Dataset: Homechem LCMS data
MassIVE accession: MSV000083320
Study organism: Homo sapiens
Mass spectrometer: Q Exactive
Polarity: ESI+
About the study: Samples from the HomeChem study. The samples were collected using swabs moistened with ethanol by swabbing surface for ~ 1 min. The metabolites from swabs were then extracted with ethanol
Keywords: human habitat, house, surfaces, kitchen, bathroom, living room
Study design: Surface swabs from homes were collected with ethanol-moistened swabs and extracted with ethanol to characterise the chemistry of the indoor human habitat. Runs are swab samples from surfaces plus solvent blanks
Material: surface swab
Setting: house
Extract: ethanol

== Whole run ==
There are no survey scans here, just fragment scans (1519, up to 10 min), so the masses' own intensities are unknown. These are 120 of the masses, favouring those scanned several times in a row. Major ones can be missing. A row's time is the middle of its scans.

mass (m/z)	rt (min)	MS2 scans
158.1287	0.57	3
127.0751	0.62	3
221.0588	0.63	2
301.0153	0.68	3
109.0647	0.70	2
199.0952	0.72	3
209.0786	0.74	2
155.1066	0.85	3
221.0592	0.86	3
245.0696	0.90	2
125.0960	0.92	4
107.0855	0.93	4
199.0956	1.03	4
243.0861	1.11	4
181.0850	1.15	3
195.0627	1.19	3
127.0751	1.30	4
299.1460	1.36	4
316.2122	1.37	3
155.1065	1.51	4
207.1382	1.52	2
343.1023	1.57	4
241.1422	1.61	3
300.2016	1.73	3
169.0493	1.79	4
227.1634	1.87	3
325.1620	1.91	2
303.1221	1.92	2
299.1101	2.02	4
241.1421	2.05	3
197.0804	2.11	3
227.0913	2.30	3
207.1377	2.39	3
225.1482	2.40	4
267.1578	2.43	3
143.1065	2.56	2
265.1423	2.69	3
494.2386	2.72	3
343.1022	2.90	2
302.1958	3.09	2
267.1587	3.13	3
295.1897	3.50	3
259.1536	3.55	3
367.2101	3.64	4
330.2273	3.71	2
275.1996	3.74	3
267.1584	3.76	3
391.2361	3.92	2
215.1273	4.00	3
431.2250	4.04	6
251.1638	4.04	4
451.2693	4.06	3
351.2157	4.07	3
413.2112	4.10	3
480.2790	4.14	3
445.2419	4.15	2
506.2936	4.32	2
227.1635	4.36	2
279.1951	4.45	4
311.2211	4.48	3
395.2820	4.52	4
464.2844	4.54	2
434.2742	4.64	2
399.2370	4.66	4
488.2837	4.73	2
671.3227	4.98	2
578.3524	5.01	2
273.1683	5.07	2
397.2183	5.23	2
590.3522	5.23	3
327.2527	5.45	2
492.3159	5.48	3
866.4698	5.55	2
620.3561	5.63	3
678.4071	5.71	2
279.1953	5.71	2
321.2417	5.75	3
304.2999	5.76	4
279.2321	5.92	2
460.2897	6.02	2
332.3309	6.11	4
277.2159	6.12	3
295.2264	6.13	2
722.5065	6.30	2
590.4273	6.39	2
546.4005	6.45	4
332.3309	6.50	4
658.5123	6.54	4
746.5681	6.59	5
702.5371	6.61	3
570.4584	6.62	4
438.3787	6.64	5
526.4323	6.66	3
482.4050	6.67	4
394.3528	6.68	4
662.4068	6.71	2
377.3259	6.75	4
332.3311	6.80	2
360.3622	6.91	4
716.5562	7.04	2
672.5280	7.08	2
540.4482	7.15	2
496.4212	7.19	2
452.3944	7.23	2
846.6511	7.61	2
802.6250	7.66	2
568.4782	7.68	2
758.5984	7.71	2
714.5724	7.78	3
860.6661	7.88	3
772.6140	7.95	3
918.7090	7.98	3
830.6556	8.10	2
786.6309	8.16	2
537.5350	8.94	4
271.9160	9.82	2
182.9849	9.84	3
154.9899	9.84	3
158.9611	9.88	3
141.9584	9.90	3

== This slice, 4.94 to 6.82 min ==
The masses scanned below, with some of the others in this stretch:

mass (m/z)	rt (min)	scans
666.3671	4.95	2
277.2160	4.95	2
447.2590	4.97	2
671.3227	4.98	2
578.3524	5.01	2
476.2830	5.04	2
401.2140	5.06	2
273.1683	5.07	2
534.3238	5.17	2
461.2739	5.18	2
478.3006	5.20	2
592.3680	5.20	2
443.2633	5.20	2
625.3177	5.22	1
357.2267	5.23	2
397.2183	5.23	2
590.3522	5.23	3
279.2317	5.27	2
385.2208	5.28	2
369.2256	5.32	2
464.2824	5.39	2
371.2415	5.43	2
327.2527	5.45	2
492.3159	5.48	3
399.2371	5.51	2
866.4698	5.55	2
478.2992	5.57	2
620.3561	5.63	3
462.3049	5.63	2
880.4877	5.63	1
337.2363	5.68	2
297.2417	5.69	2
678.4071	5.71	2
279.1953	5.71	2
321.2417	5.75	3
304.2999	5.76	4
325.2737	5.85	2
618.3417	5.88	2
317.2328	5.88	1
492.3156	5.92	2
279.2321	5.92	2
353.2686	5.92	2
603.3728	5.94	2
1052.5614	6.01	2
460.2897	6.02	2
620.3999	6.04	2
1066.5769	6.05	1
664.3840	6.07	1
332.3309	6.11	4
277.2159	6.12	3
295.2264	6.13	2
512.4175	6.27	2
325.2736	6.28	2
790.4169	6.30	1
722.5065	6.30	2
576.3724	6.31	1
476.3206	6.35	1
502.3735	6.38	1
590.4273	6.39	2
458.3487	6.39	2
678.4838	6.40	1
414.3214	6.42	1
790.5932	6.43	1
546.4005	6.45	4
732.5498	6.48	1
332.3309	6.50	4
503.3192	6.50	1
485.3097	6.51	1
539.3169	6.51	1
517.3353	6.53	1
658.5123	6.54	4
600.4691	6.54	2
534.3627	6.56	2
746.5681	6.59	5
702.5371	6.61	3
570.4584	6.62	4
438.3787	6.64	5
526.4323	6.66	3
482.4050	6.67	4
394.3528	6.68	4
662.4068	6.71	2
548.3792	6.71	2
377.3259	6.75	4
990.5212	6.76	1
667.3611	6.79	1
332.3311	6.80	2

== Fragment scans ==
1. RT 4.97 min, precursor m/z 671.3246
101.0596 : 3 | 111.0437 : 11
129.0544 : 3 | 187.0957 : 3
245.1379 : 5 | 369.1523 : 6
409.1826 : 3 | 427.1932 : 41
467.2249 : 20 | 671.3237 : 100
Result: Likely formula C31H52O14 ([M+Na]+, ion C31H52NaO14+). Another ion of the same compound would help confirm this. Estimated probability 0.87.
Assigned peaks: 671.3237 C31H52NaO14+ precursor; 467.2249 C22H36NaO9+; 427.1932 C19H32NaO9+; 409.1826 C19H30NaO8+; 369.1523 C16H26NaO8+; 245.1379 C12H21O5+; 187.0957 C9H15O4+; 129.0544 C6H9O3+; 111.0437 C6H7O2+; 101.0596 C5H9O2+

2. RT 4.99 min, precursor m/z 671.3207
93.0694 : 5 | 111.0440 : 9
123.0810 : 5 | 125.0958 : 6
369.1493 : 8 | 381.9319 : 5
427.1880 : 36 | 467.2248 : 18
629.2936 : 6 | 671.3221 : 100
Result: Low-mass fragments fit 111.0440 C6H7O2+, 93.0694 C7H9+.

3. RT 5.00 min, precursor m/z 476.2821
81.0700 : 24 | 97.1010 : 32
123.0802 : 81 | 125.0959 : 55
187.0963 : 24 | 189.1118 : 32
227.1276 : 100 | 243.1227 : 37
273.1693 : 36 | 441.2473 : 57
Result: Low-mass fragments fit 123.0802 C8H11O+, 97.1010 C7H13+, 81.0700 C6H9+.

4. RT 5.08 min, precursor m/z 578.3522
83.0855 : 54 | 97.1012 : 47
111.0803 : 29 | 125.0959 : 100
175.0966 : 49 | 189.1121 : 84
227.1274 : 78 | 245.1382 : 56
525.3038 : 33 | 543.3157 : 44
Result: Tentative composition C28H52NO11+.
Assigned peaks: 543.3157 C28H47O10+ loss of H2O + NH3; 525.3038 C28H45O9+ loss of 2 H2O + NH3; 245.1382 C12H21O5+; 227.1274 C12H19O4+; 189.1121 C9H17O4+; 175.0966 C8H15O4+; 111.0803 C7H11O+; 97.1012 C7H13+; 83.0855 C6H11+

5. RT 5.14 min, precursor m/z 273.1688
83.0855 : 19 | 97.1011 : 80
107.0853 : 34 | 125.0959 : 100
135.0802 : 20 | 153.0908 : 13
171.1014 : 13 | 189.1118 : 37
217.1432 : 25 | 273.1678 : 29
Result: Likely formula C14H24O5 ([M+H]+, ion C14H25O5+). Estimated probability 0.84.
Assigned peaks: 273.1678 C14H25O5+ precursor; 217.1432 C11H21O4+ loss of C3H4O; 189.1118 C9H17O4+ loss of C5H8O; 171.1014 C9H15O3+; 153.0908 C9H13O2+; 135.0802 C9H11O+; 107.0853 C8H11+; 97.1011 C7H13+; 83.0855 C6H11+

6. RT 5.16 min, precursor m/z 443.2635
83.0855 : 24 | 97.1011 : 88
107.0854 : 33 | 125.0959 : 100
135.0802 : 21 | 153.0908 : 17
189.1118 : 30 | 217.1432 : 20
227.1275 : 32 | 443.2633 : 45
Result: Tentative composition C23H39O8+. Estimated probability 0.78.
Assigned peaks: 443.2633 C23H39O8+ precursor; 227.1275 C12H19O4+; 217.1432 C11H21O4+; 189.1118 C9H17O4+; 153.0908 C9H13O2+; 135.0802 C9H11O+; 107.0854 C8H11+; 97.1011 C7H13+; 83.0855 C6H11+

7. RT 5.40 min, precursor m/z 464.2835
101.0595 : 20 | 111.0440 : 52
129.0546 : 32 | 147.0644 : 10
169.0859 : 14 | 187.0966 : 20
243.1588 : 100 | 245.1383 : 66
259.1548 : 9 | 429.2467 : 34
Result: Tentative composition C22H42NO9+. This scan alone may not settle the call. Estimated probability 0.56.
Assigned peaks: 429.2467 C22H37O8+ loss of H2O + NH3; 245.1383 C12H21O5+; 243.1588 C13H23O4+; 187.0966 C9H15O4+; 169.0859 C9H13O3+; 147.0644 C6H11O4+; 129.0546 C6H9O3+; 111.0440 C6H7O2+; 101.0595 C5H9O2+

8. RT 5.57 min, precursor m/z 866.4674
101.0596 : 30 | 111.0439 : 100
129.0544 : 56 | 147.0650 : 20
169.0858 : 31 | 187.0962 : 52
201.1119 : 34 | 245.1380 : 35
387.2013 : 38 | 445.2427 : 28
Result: Low-mass fragments fit 169.0858 C9H13O3+, 147.0650 C6H11O4+, 129.0544 C6H9O3+, 111.0439 C6H7O2+, 101.0596 C5H9O2+.

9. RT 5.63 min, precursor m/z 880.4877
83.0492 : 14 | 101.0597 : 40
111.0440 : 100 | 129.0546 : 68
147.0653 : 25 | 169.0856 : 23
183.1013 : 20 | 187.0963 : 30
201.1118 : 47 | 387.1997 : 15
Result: Tentative composition C42H74NO18+. Estimated probability 0.56.
Assigned peaks: 387.1997 C19H31O8+; 201.1118 C10H17O4+; 187.0963 C9H15O4+; 183.1013 C10H15O3+; 169.0856 C9H13O3+; 147.0653 C6H11O4+; 129.0546 C6H9O3+; 111.0440 C6H7O2+; 101.0597 C5H9O2+; 83.0492 C5H7O+

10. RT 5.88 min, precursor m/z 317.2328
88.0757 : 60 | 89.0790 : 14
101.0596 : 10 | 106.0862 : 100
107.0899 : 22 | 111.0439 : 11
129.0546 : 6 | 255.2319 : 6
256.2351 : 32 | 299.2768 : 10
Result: Low-mass fragments fit 129.0546 C6H9O3+, 111.0439 C6H7O2+, 106.0862 C4H12NO2+, 101.0596 C5H9O2+, 88.0757 C4H10NO+.

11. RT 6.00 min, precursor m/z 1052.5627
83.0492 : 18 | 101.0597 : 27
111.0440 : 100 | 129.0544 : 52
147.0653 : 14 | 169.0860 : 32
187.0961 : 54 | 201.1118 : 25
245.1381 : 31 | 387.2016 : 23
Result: Likely formula C50H82O22 ([M+NH4]+, ion C50H86NO22+). Estimated probability 0.86. Class: Carboxylic acids and derivatives.
Assigned peaks: 387.2016 C19H31O8+; 245.1381 C12H21O5+; 201.1118 C10H17O4+; 187.0961 C9H15O4+; 169.0860 C9H13O3+; 147.0653 C6H11O4+; 129.0544 C6H9O3+; 111.0440 C6H7O2+; 101.0597 C5H9O2+; 83.0492 C5H7O+

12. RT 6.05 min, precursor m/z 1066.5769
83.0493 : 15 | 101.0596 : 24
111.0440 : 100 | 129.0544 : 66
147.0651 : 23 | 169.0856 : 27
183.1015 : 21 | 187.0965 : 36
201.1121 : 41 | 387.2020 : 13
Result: Tentatively Parillin, CC1CCC2(OC1)OC1CC3C4CCC5CC(OC6OC(COC7OC(CO)C(O)C(O)C7O)C(OC7OC(C)C(O)C(O)C7O)C(O)C6OC6OC(CO)C(O)C(O)C6O)CCC5(C)C4CCC3(C)C1C2C or a related isomer (C51H84O22, [M+NH4]+). Estimated probability 0.51. Class: Steroids and steroid derivatives.
Possible structures for C51H84O22 [M+NH4]+ (probability): Parillin, CC1CCC2(OC1)OC1CC3C4CCC5CC(OC6OC(COC7OC(CO)C(O)C(O)C7O)C(OC7OC(C)C(O)C(O)C7O)C(O)C6OC6OC(CO)C(O)C(O)C6O)CCC5(C)C4CCC3(C)C1C2C, p=6%; CC1=C(CCC(C)COC2OC(CO)C(O)C(O)C2O)OC2CC3C4CCC5CC(OC6OC(CO)C(OC7OC(CO)C(O)C(O)C7O)C(O)C6OC6OC(C)C(O)C(O)C6O)CCC5(C)C4CCC3(C)C12, p=5%; CC1CCC2(OC1)OC1CC3C4CCC5CC(OC6OC(CO)C(OC7OC(CO)C(O)C(O)C7O)C(O)C6OC6OC(CO)C(O)C(O)C6OC6OC(C)C(O)C(O)C6O)CCC5(C)C4CCC3(C)C1C2C (in silico), p=4%; CC1CCC2(OC1)OC1CC3C4CCC5CC(OC6OC(CO)C(OC7OC(CO)C(O)C(O)C7OC7OC(CO)C(O)C(O)C7O)C(O)C6OC6OC(C)C(O)C(O)C6O)CCC5(C)C4CCC3(C)C1C2C, p=4%; none of these, p=81%
Assigned peaks: 387.2020 C19H31O8+; 201.1121 C10H17O4+; 187.0965 C9H15O4+; 183.1015 C10H15O3+; 169.0856 C9H13O3+; 147.0651 C6H11O4+; 129.0544 C6H9O3+; 111.0440 C6H7O2+; 101.0596 C5H9O2+; 83.0493 C5H7O+

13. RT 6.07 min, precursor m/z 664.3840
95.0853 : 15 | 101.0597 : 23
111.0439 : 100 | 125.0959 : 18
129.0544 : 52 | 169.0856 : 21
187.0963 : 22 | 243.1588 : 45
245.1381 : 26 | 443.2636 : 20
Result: Formula candidates: C39H54NO8+, score 0.56. If right, neutral C39H53NO8, [M+H]+. If C39H54NO8+: fragments: 443.2636 C23H39O8+, 245.1381 C12H21O5+, 243.1588 C13H23O4+, 187.0963 C9H15O4+, 169.0856 C9H13O3+, 129.0544 C6H9O3+, 111.0439 C6H7O2+, 101.0597 C5H9O2+, 95.0853 C7H11+.

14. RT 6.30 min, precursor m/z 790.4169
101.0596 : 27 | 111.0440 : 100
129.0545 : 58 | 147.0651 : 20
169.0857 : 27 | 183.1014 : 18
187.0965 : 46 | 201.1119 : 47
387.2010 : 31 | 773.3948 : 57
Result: Low-mass fragments fit 169.0857 C9H13O3+, 147.0651 C6H11O4+, 129.0545 C6H9O3+, 111.0440 C6H7O2+, 101.0596 C5H9O2+.

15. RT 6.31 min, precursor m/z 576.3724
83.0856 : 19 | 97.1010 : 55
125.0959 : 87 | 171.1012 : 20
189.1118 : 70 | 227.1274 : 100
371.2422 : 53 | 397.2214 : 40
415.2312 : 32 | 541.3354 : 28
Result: Tentative composition C29H54NO10+.
Assigned peaks: 541.3354 C29H49O9+ loss of H2O + NH3; 415.2312 C21H35O8+; 371.2422 C20H35O6+; 227.1274 C12H19O4+; 189.1118 C9H17O4+; 171.1012 C9H15O3+; 97.1010 C7H13+; 83.0856 C6H11+

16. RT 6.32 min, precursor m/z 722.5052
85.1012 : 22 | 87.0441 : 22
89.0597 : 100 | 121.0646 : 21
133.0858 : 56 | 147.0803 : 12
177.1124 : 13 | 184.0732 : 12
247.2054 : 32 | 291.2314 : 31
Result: Tentatively CCCCCCCCCc1ccc(OCCOCCOCCOCCOCCOCCOCCOCCOCCOCCOCCO)cc1 or a related isomer (C37H68O12, [M+NH4]+). Estimated probability 0.52. Class: Phenol ethers.
Possible structures for C37H68O12 [M+NH4]+ (probability): CCCCCCCCCc1ccc(OCCOCCOCCOCCOCCOCCOCCOCCOCCOCCOCCO)cc1, p=34%; CCCCCCC(C)(C)c1ccc(OCCOCCOCCOCCOCCOCCOCCOCCOCCOCCOCCO)cc1, p=9%; CCC(C)CCC(CC)c1ccc(OCCOCCOCCOCCOCCOCCOCCOCCOCCOCCOCCO)cc1, p=4%; none of these, p=53%
Assigned peaks: 291.2314 C19H31O2+; 247.2054 C17H27O+; 177.1124 C8H17O4+; 147.0803 C10H11O+; 133.0858 C6H13O3+; 121.0646 C8H9O+; 89.0597 C4H9O2+; 87.0441 C4H7O2+; 85.1012 C6H13+

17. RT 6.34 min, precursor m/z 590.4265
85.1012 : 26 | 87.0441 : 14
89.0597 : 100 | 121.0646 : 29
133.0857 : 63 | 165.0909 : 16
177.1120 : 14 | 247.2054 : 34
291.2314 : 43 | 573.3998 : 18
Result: Tentatively CCCCCCCCCc1ccc(OCCOCCOCCOCCOCCOCCOCCOCCO)cc1 or a related isomer (C31H56O9, [M+NH4]+). Estimated probability 0.52. Class: Phenol ethers.
Possible structures for C31H56O9 [M+NH4]+ (probability): CCCCCCCCCc1ccc(OCCOCCOCCOCCOCCOCCOCCOCCO)cc1, p=30%; CCCCCCC(C)(C)c1ccc(OCCOCCOCCOCCOCCOCCOCCOCCO)cc1, p=20%; none of these, p=50%
Assigned peaks: 573.3998 C31H57O9+ loss of NH3; 291.2314 C19H31O2+; 247.2054 C17H27O+; 165.0909 C10H13O2+; 121.0646 C8H9O+; 87.0441 C4H7O2+; 85.1012 C6H13+

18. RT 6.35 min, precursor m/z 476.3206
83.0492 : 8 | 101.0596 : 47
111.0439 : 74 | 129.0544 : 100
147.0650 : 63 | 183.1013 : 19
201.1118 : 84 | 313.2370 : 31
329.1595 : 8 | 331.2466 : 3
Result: Tentatively 9-[6-(8-carboxyoctoxy)-6-oxohexanoyl]oxynonanoic acid, O=C(O)CCCCCCCCOC(=O)CCCCC(=O)OCCCCCCCCC(=O)O or a related isomer (C24H42O8, [M+NH4]+). Estimated probability 0.52.
Assigned peaks: 313.2370 C18H33O4+; 201.1118 C10H17O4+; 183.1013 C10H15O3+; 147.0650 C6H11O4+; 129.0544 C6H9O3+; 111.0439 C6H7O2+; 101.0596 C5H9O2+; 83.0492 C5H7O+

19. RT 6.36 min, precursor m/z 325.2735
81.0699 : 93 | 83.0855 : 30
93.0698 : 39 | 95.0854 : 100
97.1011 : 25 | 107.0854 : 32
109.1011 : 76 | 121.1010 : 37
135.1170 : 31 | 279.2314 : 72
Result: Likely formula C20H36O3 ([M+H]+, ion C20H37O3+). Estimated probability 0.87. Class: Fatty Acyls.
Assigned peaks: 279.2314 C18H31O2+ loss of C2H6O; 135.1170 C10H15+; 121.1010 C9H13+; 109.1011 C8H13+; 107.0854 C8H11+; 97.1011 C7H13+; 95.0854 C7H11+; 93.0698 C7H9+; 83.0855 C6H11+; 81.0699 C6H9+

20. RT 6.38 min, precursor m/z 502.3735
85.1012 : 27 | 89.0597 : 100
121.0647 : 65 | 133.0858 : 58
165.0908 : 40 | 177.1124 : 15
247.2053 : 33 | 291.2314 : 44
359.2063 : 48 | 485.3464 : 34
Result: Likely formula C27H48O7 ([M+NH4]+, ion C27H52NO7+). Estimated probability 1.00. Class: Benzene and substituted derivatives.
Possible structures for C27H48O7 [M+NH4]+ (probability): CCCCCCC(C)(C)c1ccc(OCCOCCOCCOCCOCCOCCO)cc1, p=21%; CCCCCCCCCc1ccc(OCCOCCOCCOCCOCCOCCO)cc1, p=14%; none of these, p=65%
Assigned peaks: 485.3464 C27H49O7+ loss of NH3; 359.2063 C18H31O7+; 247.2053 C17H27O+; 165.0908 C10H13O2+; 121.0647 C8H9O+; 85.1012 C6H13+

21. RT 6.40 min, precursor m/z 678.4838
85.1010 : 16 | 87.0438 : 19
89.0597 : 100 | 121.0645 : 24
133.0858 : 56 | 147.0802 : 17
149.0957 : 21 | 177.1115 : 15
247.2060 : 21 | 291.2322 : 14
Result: Low-mass fragments fit 149.0957 C10H13O+, 133.0858 C6H13O3+, 121.0645 C8H9O+, 89.0597 C4H9O2+, 87.0438 C4H7O2+, 85.1010 C6H13+. Possible markers: 133.0858 (polyethylene glycol unit), 89.0597 (polyethylene glycol unit).

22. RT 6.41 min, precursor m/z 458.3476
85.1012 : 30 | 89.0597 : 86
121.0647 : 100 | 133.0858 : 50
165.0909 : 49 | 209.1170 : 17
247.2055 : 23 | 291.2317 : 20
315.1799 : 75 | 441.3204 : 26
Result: Likely formula C25H44O6 ([M+NH4]+, ion C25H48NO6+). Estimated probability 1.00. Class: Benzene and substituted derivatives.
Possible structures for C25H44O6 [M+NH4]+ (probability): CCCCCCC(C)(C)c1ccc(OCCOCCOCCOCCOCCO)cc1, p=28%; CCCCCCCCCc1ccc(OCCOCCOCCOCCOCCO)cc1, p=14%; none of these, p=58%
Assigned peaks: 441.3204 C25H45O6+ loss of NH3; 315.1799 C16H27O6+; 247.2055 C17H27O+; 209.1170 C12H17O3+; 165.0909 C10H13O2+; 121.0647 C8H9O+; 85.1012 C6H13+

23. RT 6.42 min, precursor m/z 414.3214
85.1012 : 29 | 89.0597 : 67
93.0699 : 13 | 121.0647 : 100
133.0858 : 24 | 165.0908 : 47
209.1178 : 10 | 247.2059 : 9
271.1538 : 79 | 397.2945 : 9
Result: Likely formula C23H40O5 ([M+NH4]+, ion C23H44NO5+). Estimated probability 1.00.
Assigned peaks: 397.2945 C23H41O5+ loss of NH3; 271.1538 C14H23O5+; 209.1178 C12H17O3+; 165.0908 C10H13O2+; 121.0647 C8H9O+; 93.0699 C7H9+; 85.1012 C6H13+

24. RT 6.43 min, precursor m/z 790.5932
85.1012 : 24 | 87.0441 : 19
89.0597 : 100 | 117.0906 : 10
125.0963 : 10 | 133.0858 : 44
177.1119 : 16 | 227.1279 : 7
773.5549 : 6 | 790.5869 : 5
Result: Low-mass fragments fit 133.0858 C6H13O3+, 117.0906 C6H13O2+, 89.0597 C4H9O2+, 87.0441 C4H7O2+, 85.1012 C6H13+. Possible markers: 133.0858 (polyethylene glycol unit), 89.0597 (polyethylene glycol unit).

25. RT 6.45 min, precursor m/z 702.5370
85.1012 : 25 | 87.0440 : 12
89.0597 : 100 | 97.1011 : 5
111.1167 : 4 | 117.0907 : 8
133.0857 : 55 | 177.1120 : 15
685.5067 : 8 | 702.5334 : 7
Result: Likely formula C35H72O12 ([M+NH4]+, ion C35H76NO12+). Estimated probability 0.80. Class: Organooxygen compounds.
Possible structures for C35H72O12 [M+NH4]+ (probability): CCCCCCCCCCCCCOCCOCCOCCOCCOCCOCCOCCOCCOCCOCCOCCO, p=47%; CC(C)CCCCCCCCCCOCCOCCOCCOCCOCCOCCOCCOCCOCCOCCOCCO, p=4%; none of these, p=49%
Assigned peaks: 702.5334 C35H76NO12+ precursor; 685.5067 C35H73O12+ loss of NH3; 177.1120 C8H17O4+; 133.0857 C6H13O3+; 117.0907 C6H13O2+; 111.1167 C8H15+; 97.1011 C7H13+; 89.0597 C4H9O2+; 87.0440 C4H7O2+; 85.1012 C6H13+

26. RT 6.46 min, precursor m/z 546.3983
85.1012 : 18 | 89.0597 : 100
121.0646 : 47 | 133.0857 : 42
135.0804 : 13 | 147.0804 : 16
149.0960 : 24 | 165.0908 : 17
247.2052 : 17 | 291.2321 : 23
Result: Tentatively CCCCCCCCCc1ccc(OCCOCCOCCOCCOCCOCCOCCO)cc1 or a related isomer (C29H52O8, [M+NH4]+). Estimated probability 0.52.
Possible structures for C29H52O8 [M+NH4]+ (probability): CCCCCCCCCc1ccc(OCCOCCOCCOCCOCCOCCOCCO)cc1, p=23%; CCCCCCC(C)(C)c1ccc(OCCOCCOCCOCCOCCOCCOCCO)cc1, p=11%; CCCCCCCCCc1ccccc1OCCOCCOCCOCCOCCOCCOCCO, p=5%; CCC(C)CCC(CC)c1ccc(OCCOCCOCCOCCOCCOCCOCCO)cc1, p=4%; none of these, p=57%
Assigned peaks: 291.2321 C19H31O2+; 247.2052 C17H27O+; 165.0908 C10H13O2+; 149.0960 C10H13O+; 147.0804 C10H11O+; 135.0804 C9H11O+; 121.0646 C8H9O+; 85.1012 C6H13+

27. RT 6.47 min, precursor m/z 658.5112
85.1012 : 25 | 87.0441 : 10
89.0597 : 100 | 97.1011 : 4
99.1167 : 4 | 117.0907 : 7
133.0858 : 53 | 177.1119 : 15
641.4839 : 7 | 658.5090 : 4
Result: Tentatively C13-Alcohol-10-ethoxylate, CCCCCCCCCCCCCOCCOCCOCCOCCOCCOCCOCCOCCOCCOCCO or a related isomer (C33H68O11, [M+NH4]+). Estimated probability 0.52. Class: Organooxygen compounds.
Possible structures for C33H68O11 [M+NH4]+ (probability): C13-Alcohol-10-ethoxylate, CCCCCCCCCCCCCOCCOCCOCCOCCOCCOCCOCCOCCOCCOCCO, p=41%; CC(C)CCCCCCCCCCOCCOCCOCCOCCOCCOCCOCCOCCOCCOCCO, p=5%; none of these, p=54%
Assigned peaks: 658.5090 C33H72NO11+ precursor; 641.4839 C33H69O11+ loss of NH3; 177.1119 C8H17O4+; 133.0858 C6H13O3+; 117.0907 C6H13O2+; 99.1167 C7H15+; 97.1011 C7H13+; 89.0597 C4H9O2+; 87.0441 C4H7O2+; 85.1012 C6H13+

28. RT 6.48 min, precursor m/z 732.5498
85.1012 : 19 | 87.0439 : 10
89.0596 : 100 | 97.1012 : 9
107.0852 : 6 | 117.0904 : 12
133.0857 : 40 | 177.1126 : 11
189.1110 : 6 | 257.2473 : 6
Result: Low-mass fragments fit 133.0857 C6H13O3+, 117.0904 C6H13O2+, 107.0852 C8H11+, 97.1012 C7H13+, 89.0596 C4H9O2+, 87.0439 C4H7O2+, 85.1012 C6H13+. Possible markers: 133.0857 (polyethylene glycol unit), 89.0596 (polyethylene glycol unit).

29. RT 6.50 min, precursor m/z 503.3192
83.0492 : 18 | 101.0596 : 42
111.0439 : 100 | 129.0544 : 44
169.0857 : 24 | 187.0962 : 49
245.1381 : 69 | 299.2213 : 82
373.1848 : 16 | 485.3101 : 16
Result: Formula candidates: C26H47O9+, score 0.71. If right, neutral C26H46O9, [M+H]+. If C26H47O9+: fragments: 485.3101 C26H45O8+, 373.1848 C18H29O8+, 299.2213 C17H31O4+, 245.1381 C12H21O5+, 187.0962 C9H15O4+, 169.0857 C9H13O3+, 129.0544 C6H9O3+, 111.0439 C6H7O2+, 101.0596 C5H9O2+, 83.0492 C5H7O+.

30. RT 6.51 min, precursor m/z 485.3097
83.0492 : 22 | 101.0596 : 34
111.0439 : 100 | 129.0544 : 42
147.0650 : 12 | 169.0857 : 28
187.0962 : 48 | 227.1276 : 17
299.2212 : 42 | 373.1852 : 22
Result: Formula candidates: C26H45O8+, score 0.81. If C26H45O8+: assigned product ions: 373.1852 C18H29O8+, 299.2212 C17H31O4+, 227.1276 C12H19O4+, 187.0962 C9H15O4+, 169.0857 C9H13O3+, 147.0650 C6H11O4+, 129.0544 C6H9O3+, 111.0439 C6H7O2+, 101.0596 C5H9O2+, 83.0492 C5H7O+.

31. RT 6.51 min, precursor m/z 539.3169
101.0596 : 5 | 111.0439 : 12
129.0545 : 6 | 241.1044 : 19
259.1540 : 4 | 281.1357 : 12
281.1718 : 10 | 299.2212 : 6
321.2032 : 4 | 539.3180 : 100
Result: Likely formula C27H48O9 ([M+Na]+, ion C27H48NaO9+). Another ion of the same compound would help confirm this. Estimated probability 0.78.
Assigned peaks: 539.3180 C27H48NaO9+ precursor; 321.2032 C17H30NaO4+; 299.2212 C17H31O4+; 281.1718 C14H26NaO4+; 281.1357 C13H22NaO5+; 259.1540 C13H23O5+; 241.1044 C10H18NaO5+; 129.0545 C6H9O3+; 111.0439 C6H7O2+; 101.0596 C5H9O2+

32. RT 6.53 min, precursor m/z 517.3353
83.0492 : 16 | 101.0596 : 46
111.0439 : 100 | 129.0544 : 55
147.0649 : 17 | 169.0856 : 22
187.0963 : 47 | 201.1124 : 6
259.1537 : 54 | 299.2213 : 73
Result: Comes out with scan 31, and the two masses fit one molecule, C27H48O9, as [M+Na]+ there and [M+H]+ here. So this ion is probably C27H49O9+.
Assigned peaks: 299.2213 C17H31O4+; 259.1537 C13H23O5+; 201.1124 C10H17O4+; 187.0963 C9H15O4+; 169.0856 C9H13O3+; 147.0649 C6H11O4+; 129.0544 C6H9O3+; 111.0439 C6H7O2+; 101.0596 C5H9O2+; 83.0492 C5H7O+

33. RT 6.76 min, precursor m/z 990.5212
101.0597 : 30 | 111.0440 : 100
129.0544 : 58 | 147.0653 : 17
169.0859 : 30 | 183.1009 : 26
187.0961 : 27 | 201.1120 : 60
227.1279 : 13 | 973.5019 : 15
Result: Likely formula C48H76O20 ([M+NH4]+, ion C48H80NO20+). Estimated probability 0.90.
Assigned peaks: 973.5019 C48H77O20+ loss of NH3; 227.1279 C12H19O4+; 201.1120 C10H17O4+; 187.0961 C9H15O4+; 183.1009 C10H15O3+; 169.0859 C9H13O3+; 147.0653 C6H11O4+; 129.0544 C6H9O3+; 111.0440 C6H7O2+; 101.0597 C5H9O2+

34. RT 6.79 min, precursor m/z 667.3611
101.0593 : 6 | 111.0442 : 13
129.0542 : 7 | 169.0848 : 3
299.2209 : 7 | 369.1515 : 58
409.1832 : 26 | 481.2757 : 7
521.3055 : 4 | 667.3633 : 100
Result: Low-mass fragments fit 129.0542 C6H9O3+, 111.0442 C6H7O2+, 101.0593 C5H9O2+.

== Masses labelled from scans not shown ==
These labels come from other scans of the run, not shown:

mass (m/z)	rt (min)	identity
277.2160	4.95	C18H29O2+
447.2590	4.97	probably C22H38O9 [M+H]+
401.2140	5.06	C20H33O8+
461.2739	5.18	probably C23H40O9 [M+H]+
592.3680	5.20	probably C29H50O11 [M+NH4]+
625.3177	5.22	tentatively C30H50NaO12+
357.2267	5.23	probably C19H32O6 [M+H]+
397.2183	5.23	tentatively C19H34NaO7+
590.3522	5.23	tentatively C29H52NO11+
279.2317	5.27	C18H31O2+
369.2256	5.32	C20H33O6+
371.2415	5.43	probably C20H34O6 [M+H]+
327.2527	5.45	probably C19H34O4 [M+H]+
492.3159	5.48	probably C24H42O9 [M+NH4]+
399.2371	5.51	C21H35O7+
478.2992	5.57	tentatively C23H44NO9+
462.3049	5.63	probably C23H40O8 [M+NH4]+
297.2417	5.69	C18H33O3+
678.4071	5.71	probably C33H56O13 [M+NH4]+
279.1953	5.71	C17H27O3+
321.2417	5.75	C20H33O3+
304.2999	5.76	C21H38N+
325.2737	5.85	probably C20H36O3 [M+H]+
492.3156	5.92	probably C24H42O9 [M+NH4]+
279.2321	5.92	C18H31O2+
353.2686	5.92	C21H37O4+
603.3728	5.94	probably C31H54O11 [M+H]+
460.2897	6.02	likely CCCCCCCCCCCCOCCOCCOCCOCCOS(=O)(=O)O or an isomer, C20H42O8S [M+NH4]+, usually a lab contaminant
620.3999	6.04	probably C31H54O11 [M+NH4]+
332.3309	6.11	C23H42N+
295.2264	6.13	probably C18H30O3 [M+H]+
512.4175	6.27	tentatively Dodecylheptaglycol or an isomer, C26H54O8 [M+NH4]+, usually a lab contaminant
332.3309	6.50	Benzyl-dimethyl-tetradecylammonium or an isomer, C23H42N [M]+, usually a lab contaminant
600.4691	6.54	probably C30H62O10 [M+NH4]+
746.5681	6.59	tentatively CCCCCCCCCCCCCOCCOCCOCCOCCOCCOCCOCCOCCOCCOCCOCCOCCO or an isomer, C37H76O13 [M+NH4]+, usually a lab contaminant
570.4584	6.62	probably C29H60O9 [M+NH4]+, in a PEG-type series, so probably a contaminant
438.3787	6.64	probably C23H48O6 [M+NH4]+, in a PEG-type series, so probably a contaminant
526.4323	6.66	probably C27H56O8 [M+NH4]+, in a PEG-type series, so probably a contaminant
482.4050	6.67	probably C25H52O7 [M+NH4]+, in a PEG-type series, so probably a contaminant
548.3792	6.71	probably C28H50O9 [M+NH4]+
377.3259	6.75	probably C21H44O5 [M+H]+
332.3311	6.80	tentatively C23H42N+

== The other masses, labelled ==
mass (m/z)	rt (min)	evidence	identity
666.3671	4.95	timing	probably [M+NH4]+ of the molecule that gives 671.3227 (C31H52O14)
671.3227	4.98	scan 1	probably C31H52O14 [M+Na]+
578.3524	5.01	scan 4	tentatively C28H52NO11+
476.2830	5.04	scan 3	not assigned
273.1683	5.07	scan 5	probably C14H24O5 [M+H]+
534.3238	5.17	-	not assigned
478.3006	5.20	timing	probably [M+NH4]+ of the molecule that gives 461.2739 (C23H40O9)
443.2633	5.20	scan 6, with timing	probably [M+H-H2O]+ of the molecule that gives 461.2739 (C23H40O9)
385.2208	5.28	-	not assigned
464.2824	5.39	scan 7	tentatively C22H42NO9+
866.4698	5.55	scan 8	not assigned
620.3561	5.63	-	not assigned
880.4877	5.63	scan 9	tentatively C42H74NO18+
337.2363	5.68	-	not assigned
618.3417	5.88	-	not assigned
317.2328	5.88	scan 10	not assigned
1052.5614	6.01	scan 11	probably C50H82O22 [M+NH4]+
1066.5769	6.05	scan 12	tentatively Parillin or an isomer, C51H84O22 [M+NH4]+
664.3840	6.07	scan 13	not assigned
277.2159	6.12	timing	probably [M+H-H2O]+ of the molecule that gives 295.2264 (C18H30O3)
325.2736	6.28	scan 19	probably C20H36O3 [M+H]+
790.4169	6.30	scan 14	not assigned
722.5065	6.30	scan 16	tentatively CCCCCCCCCc1ccc(OCCOCCOCCOCCOCCOCCOCCOCCOCCOCCOCCO)cc1 or an isomer, C37H68O12 [M+NH4]+, usually a lab contaminant
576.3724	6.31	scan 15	tentatively C29H54NO10+
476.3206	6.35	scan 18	tentatively 9-[6-(8-carboxyoctoxy)-6-oxohexanoyl]oxynonanoic acid or an isomer, C24H42O8 [M+NH4]+, usually a lab contaminant
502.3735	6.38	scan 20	probably C27H48O7 [M+NH4]+, in a PEG-type series, so probably a contaminant
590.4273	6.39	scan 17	tentatively CCCCCCCCCc1ccc(OCCOCCOCCOCCOCCOCCOCCOCCO)cc1 or an isomer, C31H56O9 [M+NH4]+, usually a lab contaminant
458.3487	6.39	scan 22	probably C25H44O6 [M+NH4]+, in a PEG-type series, so probably a contaminant
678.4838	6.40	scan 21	not assigned
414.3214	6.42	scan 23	probably C23H40O5 [M+NH4]+, in a PEG-type series, so probably a contaminant
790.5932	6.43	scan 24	not assigned
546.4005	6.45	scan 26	tentatively CCCCCCCCCc1ccc(OCCOCCOCCOCCOCCOCCOCCO)cc1 or an isomer, C29H52O8 [M+NH4]+, usually a lab contaminant
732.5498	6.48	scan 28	not assigned
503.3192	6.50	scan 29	not assigned
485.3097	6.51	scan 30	not assigned
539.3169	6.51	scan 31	probably C27H48O9 [M+Na]+
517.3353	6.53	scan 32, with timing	probably [M+H]+ of the molecule that gives 539.3169 (C27H48O9)
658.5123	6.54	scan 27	tentatively C13-Alcohol-10-ethoxylate or an isomer, C33H68O11 [M+NH4]+, usually a lab contaminant
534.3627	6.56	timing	probably [M+NH4]+ of the molecule that gives 539.3169 (C27H48O9)
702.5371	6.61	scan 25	probably C35H72O12 [M+NH4]+
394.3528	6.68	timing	probably [M+NH4]+ of the molecule that gives 377.3259 (C21H44O5)
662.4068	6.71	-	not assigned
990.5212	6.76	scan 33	probably C48H76O20 [M+NH4]+
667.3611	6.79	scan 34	not assigned

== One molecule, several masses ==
- At 4.98 min, 2 masses probably come from one molecule, C31H52O14: 671.3227 [M+Na]+ and 666.3671 [M+NH4]+.
- At 5.18 min, 3 masses probably come from one molecule, C23H40O9: 461.2739 [M+H]+, 478.3006 [M+NH4]+ and 443.2633 [M+H-H2O]+.
- At 6.13 min, 2 masses probably come from one molecule, C18H30O3: 295.2264 [M+H]+ and 277.2159 [M+H-H2O]+.
- At 6.51 min, 3 masses probably come from one molecule, C27H48O9: 539.3169 [M+Na]+, 517.3353 [M+H]+ and 534.3627 [M+NH4]+.
- At 6.75 min, 2 masses probably come from one molecule, C21H44O5: 377.3259 [M+H]+ and 394.3528 [M+NH4]+.